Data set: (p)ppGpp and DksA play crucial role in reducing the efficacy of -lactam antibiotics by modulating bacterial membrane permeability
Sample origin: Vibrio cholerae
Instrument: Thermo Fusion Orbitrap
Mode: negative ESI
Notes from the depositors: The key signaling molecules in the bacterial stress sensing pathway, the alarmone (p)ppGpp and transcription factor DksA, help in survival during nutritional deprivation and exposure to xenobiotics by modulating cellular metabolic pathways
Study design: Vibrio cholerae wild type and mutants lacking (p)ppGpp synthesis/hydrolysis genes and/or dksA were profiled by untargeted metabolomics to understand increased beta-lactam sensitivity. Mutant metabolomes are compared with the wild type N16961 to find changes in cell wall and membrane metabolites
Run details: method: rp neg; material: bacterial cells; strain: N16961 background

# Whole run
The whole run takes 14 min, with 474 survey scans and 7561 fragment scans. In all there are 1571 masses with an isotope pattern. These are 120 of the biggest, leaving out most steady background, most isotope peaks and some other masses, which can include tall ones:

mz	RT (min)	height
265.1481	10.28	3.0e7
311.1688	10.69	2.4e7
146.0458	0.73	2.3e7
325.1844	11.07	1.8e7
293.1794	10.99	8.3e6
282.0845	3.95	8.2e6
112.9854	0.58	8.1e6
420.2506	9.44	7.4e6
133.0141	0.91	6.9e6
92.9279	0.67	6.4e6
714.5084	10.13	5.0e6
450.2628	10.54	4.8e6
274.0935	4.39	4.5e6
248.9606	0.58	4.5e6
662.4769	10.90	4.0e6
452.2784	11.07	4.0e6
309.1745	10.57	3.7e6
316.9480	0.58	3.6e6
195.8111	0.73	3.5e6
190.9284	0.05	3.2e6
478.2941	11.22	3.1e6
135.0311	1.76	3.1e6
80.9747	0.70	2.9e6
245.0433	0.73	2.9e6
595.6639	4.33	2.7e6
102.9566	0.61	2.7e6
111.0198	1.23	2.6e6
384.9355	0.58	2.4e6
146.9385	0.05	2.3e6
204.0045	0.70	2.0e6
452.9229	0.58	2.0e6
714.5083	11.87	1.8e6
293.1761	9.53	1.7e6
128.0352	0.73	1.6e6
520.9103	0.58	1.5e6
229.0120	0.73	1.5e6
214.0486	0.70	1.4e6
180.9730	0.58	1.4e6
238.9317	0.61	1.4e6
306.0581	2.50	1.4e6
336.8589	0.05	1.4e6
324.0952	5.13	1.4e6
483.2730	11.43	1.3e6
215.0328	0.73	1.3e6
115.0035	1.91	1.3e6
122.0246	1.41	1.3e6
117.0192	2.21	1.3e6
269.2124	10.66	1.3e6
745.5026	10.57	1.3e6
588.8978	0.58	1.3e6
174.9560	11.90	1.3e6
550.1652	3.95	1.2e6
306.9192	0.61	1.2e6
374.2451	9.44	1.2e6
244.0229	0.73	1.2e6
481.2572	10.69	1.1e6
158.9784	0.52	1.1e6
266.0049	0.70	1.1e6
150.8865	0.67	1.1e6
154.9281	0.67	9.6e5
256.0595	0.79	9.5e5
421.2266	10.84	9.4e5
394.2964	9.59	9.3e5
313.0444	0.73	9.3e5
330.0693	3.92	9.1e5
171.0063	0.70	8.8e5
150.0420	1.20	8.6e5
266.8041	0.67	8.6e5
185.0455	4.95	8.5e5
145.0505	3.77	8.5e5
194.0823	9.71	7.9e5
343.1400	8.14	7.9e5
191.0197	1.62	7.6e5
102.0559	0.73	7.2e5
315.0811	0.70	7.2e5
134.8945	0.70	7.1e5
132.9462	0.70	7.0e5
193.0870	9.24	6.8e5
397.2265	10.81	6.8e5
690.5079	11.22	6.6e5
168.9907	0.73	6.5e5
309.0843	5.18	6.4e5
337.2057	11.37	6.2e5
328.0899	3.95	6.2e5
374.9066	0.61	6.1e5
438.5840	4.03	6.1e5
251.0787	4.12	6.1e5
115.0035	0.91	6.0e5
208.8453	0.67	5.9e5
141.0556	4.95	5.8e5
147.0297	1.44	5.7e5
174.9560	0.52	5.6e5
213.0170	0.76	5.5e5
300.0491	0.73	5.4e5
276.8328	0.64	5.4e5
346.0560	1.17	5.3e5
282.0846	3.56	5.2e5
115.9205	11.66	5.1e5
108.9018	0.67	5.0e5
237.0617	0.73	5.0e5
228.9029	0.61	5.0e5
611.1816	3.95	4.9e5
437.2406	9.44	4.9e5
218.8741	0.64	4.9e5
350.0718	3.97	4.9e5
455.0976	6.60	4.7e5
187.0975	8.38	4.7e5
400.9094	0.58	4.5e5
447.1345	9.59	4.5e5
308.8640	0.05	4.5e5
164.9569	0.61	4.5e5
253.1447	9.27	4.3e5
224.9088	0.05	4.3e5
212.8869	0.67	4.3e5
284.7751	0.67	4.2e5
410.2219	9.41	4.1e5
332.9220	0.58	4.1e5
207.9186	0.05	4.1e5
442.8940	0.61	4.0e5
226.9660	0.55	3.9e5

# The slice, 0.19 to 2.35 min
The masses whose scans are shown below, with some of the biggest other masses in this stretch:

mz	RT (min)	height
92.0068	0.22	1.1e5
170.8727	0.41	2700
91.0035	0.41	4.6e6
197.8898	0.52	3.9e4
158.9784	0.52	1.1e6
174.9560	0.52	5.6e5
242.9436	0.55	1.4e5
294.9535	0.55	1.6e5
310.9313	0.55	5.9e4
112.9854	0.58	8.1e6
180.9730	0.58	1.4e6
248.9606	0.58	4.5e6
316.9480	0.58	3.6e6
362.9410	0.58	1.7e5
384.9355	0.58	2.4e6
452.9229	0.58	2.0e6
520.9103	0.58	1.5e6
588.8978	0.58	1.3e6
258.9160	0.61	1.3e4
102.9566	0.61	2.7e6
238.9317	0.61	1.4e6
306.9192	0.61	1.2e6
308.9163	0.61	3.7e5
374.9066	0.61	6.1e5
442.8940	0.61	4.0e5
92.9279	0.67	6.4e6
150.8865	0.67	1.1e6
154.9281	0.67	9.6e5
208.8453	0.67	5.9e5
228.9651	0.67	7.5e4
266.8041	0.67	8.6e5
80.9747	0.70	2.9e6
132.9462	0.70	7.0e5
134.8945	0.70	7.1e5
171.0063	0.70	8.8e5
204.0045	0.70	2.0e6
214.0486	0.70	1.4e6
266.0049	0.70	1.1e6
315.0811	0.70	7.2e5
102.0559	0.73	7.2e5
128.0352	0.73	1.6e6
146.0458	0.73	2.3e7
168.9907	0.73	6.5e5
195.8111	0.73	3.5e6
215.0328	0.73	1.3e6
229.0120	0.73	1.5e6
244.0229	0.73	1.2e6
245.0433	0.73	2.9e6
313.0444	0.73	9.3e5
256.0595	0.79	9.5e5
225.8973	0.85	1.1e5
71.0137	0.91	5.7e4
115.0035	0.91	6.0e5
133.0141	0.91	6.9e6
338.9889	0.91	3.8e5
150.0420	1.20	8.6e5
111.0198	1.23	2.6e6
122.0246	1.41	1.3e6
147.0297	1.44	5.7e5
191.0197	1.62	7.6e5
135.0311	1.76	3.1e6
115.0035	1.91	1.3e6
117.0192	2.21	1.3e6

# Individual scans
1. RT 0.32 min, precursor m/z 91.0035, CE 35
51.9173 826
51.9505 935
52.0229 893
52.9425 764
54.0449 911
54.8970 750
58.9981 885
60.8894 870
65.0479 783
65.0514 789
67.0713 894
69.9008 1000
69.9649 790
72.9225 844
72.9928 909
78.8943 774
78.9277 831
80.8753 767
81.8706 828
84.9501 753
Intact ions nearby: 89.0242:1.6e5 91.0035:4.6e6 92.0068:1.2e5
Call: Likely inorganic or metal-containing ion.

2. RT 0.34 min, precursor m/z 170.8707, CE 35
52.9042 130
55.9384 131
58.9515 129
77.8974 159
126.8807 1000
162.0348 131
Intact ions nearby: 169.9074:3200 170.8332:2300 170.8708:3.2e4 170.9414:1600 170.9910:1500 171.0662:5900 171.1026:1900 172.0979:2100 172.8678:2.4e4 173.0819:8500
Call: Likely inorganic or metal-containing ion.

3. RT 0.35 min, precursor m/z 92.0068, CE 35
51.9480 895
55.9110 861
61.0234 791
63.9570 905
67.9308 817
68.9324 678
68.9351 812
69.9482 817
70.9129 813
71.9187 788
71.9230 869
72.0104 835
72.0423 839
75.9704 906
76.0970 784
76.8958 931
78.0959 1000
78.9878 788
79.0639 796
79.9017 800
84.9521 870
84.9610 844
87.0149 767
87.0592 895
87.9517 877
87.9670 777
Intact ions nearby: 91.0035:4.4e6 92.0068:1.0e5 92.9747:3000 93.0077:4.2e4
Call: Likely inorganic or metal-containing ion.

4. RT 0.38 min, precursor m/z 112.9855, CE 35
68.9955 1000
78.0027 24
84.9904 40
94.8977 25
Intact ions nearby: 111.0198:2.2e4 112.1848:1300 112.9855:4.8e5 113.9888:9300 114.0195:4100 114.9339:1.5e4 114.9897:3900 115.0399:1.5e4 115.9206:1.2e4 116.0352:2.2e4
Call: [M-H]- of C2HF3O2, probably Trifluoroacetic acid, O=C(O)C(F)(F)F. Likely class: Carboxylic acids and derivatives.
Structure candidates for C2HF3O2 [M-H]-, most likely first: 0.77 Trifluoroacetic acid, O=C(O)C(F)(F)F; 0.23 none of these
Peak assignments: 68.9955 CF3-; 84.9904 CF3O-

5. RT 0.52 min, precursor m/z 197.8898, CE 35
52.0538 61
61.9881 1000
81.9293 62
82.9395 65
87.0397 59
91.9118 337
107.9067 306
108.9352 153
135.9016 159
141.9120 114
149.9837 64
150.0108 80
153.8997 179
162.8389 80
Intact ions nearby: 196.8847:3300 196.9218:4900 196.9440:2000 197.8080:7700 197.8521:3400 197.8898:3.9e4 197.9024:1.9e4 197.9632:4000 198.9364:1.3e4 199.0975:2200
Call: Likely inorganic or metal-containing ion.

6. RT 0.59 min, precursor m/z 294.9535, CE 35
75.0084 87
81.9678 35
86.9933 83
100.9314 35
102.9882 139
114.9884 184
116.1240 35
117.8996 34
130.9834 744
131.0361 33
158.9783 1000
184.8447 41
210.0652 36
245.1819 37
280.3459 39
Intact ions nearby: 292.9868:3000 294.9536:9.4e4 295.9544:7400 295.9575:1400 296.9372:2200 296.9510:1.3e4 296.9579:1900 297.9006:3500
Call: Likely inorganic or metal-containing ion.

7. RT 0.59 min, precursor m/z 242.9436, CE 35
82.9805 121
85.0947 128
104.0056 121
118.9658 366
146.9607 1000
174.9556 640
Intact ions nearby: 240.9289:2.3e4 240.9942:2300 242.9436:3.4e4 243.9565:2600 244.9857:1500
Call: Likely inorganic or metal-containing ion. This scan alone may not settle the call.

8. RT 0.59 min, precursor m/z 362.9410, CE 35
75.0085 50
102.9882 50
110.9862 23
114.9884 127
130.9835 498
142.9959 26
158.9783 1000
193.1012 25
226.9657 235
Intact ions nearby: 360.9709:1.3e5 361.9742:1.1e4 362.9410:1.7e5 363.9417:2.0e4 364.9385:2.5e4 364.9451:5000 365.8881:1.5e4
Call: Likely inorganic or metal-containing ion.

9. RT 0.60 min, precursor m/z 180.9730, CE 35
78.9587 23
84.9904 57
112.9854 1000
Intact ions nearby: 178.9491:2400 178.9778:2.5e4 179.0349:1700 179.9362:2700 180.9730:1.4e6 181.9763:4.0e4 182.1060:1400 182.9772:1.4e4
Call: This mass peaks at the same time as that of scan 4, and together they fit one molecule, C2HF3O2, as [M-H]- there and [M-H+HCOONa]- here. So this ion is probably C3HF3NaO4-.
Peak assignments: 84.9904 CF3O-; 112.9854 C2F3O2-

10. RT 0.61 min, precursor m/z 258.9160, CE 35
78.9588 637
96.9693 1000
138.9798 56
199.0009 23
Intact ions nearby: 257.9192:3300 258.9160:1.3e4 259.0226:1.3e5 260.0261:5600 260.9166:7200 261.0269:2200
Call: Likely inorganic or metal-containing ion. The spectrum may be mixed.

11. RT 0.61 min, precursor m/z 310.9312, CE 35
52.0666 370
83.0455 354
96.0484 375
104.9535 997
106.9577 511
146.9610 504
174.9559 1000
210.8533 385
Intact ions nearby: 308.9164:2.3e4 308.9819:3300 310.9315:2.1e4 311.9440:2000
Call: Likely inorganic or metal-containing ion.

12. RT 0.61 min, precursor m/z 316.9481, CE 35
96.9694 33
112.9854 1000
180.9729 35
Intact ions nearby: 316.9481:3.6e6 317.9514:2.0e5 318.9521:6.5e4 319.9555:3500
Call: Likely inorganic or metal-containing ion.

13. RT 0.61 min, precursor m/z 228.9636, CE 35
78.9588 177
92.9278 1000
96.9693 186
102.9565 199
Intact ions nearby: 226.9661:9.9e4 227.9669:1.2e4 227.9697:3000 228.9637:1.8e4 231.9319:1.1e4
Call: Likely inorganic or metal-containing ion.

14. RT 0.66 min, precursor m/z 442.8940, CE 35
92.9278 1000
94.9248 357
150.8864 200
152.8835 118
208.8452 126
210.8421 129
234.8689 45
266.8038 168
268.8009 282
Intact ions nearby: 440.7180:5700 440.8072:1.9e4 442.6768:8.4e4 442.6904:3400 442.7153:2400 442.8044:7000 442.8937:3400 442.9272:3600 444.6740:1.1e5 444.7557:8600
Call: Likely inorganic or metal-containing ion. The spectrum may be mixed.

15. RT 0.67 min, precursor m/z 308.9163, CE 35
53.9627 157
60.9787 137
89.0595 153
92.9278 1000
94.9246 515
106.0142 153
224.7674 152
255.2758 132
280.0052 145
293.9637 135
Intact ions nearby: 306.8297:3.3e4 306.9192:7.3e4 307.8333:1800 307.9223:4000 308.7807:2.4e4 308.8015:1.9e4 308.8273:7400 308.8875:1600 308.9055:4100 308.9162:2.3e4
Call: Likely inorganic or metal-containing ion. The spectrum may be mixed.

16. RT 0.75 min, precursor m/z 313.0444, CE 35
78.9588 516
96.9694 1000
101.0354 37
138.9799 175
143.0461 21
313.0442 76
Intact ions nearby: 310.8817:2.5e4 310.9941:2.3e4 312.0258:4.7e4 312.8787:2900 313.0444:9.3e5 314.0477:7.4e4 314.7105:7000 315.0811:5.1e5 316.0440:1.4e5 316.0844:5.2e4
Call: Tentatively Phosphoribosyl-N-formylglycineamide, O=CNCC(=O)NC1OC(COP(=O)(O)O)C(O)C1O (C8H15N2O9P, [M-H]-).
Structure candidates for C8H15N2O9P [M-H]-, most likely first: 0.67 Phosphoribosyl-N-formylglycineamide, O=CNCC(=O)NC1OC(COP(=O)(O)O)C(O)C1O; 0.03 O=CNCC(=O)NC1OCC(O)C(O)C1OP(=O)(O)O; 0.30 none of these
Peak assignments: 78.9588 O3P-; 96.9694 H2O4P-; 138.9799 C2H4O5P-; 313.0442 C8H14N2O9P- (precursor)

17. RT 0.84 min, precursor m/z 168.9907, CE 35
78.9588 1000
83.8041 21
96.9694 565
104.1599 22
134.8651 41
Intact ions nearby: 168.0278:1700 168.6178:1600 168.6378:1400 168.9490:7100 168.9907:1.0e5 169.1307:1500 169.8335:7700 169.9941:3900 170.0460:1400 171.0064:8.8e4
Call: C3H6O6P-; most likely C3H7O6P as [M-H]-. No structure assigned.
Structure candidates for C3H7O6P [M-H]-, most likely first: 0.36 Glyceraldehyde 3-phosphate, O=CC(O)COP(=O)(O)O; 0.64 none of these
Peak assignments: 78.9588 O3P-; 96.9694 H2O4P-

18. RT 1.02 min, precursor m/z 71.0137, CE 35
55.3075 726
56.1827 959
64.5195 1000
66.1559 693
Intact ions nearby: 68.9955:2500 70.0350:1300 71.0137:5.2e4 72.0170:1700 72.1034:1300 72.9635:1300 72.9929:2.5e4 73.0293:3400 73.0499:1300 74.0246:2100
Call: The ion is C3H3O2-. Possibly formed in the source. Much of the strong signal is not assigned to this ion.

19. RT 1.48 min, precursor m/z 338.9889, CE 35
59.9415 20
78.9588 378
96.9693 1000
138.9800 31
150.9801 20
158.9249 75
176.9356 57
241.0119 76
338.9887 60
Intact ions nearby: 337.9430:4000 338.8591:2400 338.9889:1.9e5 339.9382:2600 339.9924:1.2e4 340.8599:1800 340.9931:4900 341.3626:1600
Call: C6H13O12P2-; most likely C6H14O12P2 as [M-H]-. No structure assigned. Likely class: Organooxygen compounds.
Peak assignments: 78.9588 O3P-; 96.9693 H2O4P-; 241.0119 C6H10O8P-; 338.9887 C6H13O12P2- (precursor)

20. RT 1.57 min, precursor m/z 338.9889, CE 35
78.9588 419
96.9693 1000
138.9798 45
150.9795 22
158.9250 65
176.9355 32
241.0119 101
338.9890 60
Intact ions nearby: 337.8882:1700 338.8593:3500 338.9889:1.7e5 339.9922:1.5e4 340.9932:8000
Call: C6H13O12P2-; most likely C6H14O12P2 as [M-H]-. No structure assigned. Likely class: Organooxygen compounds.
Peak assignments: 78.9588 O3P-; 96.9693 H2O4P-; 138.9798 C2H4O5P-; 241.0119 C6H10O8P-; 338.9890 C6H13O12P2- (precursor)

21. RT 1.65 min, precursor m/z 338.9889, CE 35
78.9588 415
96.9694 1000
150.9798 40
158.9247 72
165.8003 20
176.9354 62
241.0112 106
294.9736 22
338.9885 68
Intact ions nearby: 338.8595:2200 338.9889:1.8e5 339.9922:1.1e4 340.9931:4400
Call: C6H13O12P2-; most likely C6H14O12P2 as [M-H]-. No structure assigned. Likely class: Organooxygen compounds.
Peak assignments: 78.9588 O3P-; 96.9694 H2O4P-; 241.0112 C6H10O8P-; 338.9885 C6H13O12P2- (precursor)

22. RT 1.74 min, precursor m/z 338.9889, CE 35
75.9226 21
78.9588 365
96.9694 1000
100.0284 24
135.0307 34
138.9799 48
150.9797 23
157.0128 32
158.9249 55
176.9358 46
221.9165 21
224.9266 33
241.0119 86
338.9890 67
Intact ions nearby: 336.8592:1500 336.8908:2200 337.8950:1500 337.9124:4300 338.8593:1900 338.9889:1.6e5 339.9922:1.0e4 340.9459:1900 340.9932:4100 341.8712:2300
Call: C6H13O12P2-; most likely C6H14O12P2 as [M-H]-. No structure assigned. Likely class: Organooxygen compounds.
Peak assignments: 78.9588 O3P-; 96.9694 H2O4P-; 138.9799 C2H4O5P-; 241.0119 C6H10O8P-; 338.9890 C6H13O12P2- (precursor)

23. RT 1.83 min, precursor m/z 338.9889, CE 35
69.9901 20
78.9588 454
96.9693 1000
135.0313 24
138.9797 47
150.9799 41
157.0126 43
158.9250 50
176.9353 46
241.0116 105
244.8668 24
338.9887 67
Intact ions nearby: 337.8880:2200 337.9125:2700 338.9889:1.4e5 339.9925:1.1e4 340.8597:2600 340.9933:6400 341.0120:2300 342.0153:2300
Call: C6H13O12P2-; most likely C6H14O12P2 as [M-H]-. No structure assigned. Likely class: Organooxygen compounds.
Peak assignments: 78.9588 O3P-; 96.9693 H2O4P-; 138.9797 C2H4O5P-; 150.9799 C3H4O5P-; 241.0116 C6H10O8P-; 338.9887 C6H13O12P2- (precursor)

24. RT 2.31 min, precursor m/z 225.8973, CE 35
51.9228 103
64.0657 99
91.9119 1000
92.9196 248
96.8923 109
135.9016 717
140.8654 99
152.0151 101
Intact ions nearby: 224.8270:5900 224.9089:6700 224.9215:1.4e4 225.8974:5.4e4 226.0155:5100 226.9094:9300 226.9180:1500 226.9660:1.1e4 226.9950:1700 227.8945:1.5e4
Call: Likely inorganic or metal-containing ion.

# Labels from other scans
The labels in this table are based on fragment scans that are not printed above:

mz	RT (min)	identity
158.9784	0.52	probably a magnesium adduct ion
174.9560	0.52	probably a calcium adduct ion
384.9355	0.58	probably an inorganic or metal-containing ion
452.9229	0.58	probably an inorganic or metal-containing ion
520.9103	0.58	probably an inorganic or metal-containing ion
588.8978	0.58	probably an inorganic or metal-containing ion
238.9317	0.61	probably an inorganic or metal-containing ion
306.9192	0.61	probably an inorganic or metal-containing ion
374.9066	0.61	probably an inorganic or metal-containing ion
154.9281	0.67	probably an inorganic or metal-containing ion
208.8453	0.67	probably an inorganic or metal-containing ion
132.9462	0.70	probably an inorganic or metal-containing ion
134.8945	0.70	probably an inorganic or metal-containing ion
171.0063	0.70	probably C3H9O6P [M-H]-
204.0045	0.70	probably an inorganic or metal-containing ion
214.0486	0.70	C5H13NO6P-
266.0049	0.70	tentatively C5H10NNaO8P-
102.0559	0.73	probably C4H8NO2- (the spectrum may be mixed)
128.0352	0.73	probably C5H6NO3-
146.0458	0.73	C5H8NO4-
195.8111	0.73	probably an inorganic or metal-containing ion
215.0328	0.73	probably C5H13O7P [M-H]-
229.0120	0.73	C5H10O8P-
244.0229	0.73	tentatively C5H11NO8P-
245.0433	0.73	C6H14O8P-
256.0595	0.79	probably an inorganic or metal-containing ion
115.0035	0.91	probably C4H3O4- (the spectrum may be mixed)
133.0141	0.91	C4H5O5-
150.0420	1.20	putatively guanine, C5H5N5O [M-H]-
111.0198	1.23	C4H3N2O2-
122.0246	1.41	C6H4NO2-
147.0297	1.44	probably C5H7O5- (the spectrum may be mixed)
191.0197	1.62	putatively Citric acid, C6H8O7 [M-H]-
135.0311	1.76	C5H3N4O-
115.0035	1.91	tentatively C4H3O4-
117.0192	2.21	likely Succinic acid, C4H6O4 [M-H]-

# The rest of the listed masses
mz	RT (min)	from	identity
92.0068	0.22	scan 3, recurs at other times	probably an inorganic or metal-containing ion (perhaps background, or a peak's tail)
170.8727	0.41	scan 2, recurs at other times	probably an inorganic or metal-containing ion (perhaps background, or a peak's tail)
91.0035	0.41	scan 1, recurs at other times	probably an inorganic or metal-containing ion (perhaps background, or a peak's tail)
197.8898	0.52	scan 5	probably an inorganic or metal-containing ion
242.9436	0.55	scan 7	probably an inorganic or metal-containing ion
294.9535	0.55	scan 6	probably an inorganic or metal-containing ion
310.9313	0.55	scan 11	probably an inorganic or metal-containing ion
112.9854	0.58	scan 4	likely Trifluoroacetic acid, C2HF3O2 [M-H]-, usually a lab contaminant
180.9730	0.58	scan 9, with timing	probably [M-H+HCOONa]- of the molecule that gives 112.9854 (likely Trifluoroacetic acid), usually a lab contaminant
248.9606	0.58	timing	probably [2M+Na-2H]- of the molecule that gives 112.9854 (likely Trifluoroacetic acid), usually a lab contaminant
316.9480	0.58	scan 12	probably an inorganic or metal-containing ion
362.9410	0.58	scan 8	probably an inorganic or metal-containing ion
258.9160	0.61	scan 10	probably an inorganic or metal-containing ion
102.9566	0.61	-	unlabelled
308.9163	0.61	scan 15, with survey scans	probably an isotope peak of 306.9192
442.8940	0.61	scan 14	probably an inorganic or metal-containing ion
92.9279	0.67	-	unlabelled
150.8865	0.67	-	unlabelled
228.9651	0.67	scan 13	probably an inorganic or metal-containing ion
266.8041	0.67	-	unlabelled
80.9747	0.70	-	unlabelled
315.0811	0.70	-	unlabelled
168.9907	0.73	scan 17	probably C3H7O6P [M-H]-
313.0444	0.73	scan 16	tentatively Phosphoribosyl-N-formylglycineamide, C8H15N2O9P [M-H]-
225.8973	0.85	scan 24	probably an inorganic or metal-containing ion
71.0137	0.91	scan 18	probably C3H3O2- (the spectrum may be mixed)
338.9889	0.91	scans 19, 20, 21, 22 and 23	probably C6H14O12P2 [M-H]-

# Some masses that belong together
- At 0.58 min, 3 masses probably come from one molecule, likely Trifluoroacetic acid (C2HF3O2), usually a lab contaminant: 112.9854 [M-H]-, 180.9730 [M-H+HCOONa]- and 248.9606 [2M+Na-2H]-.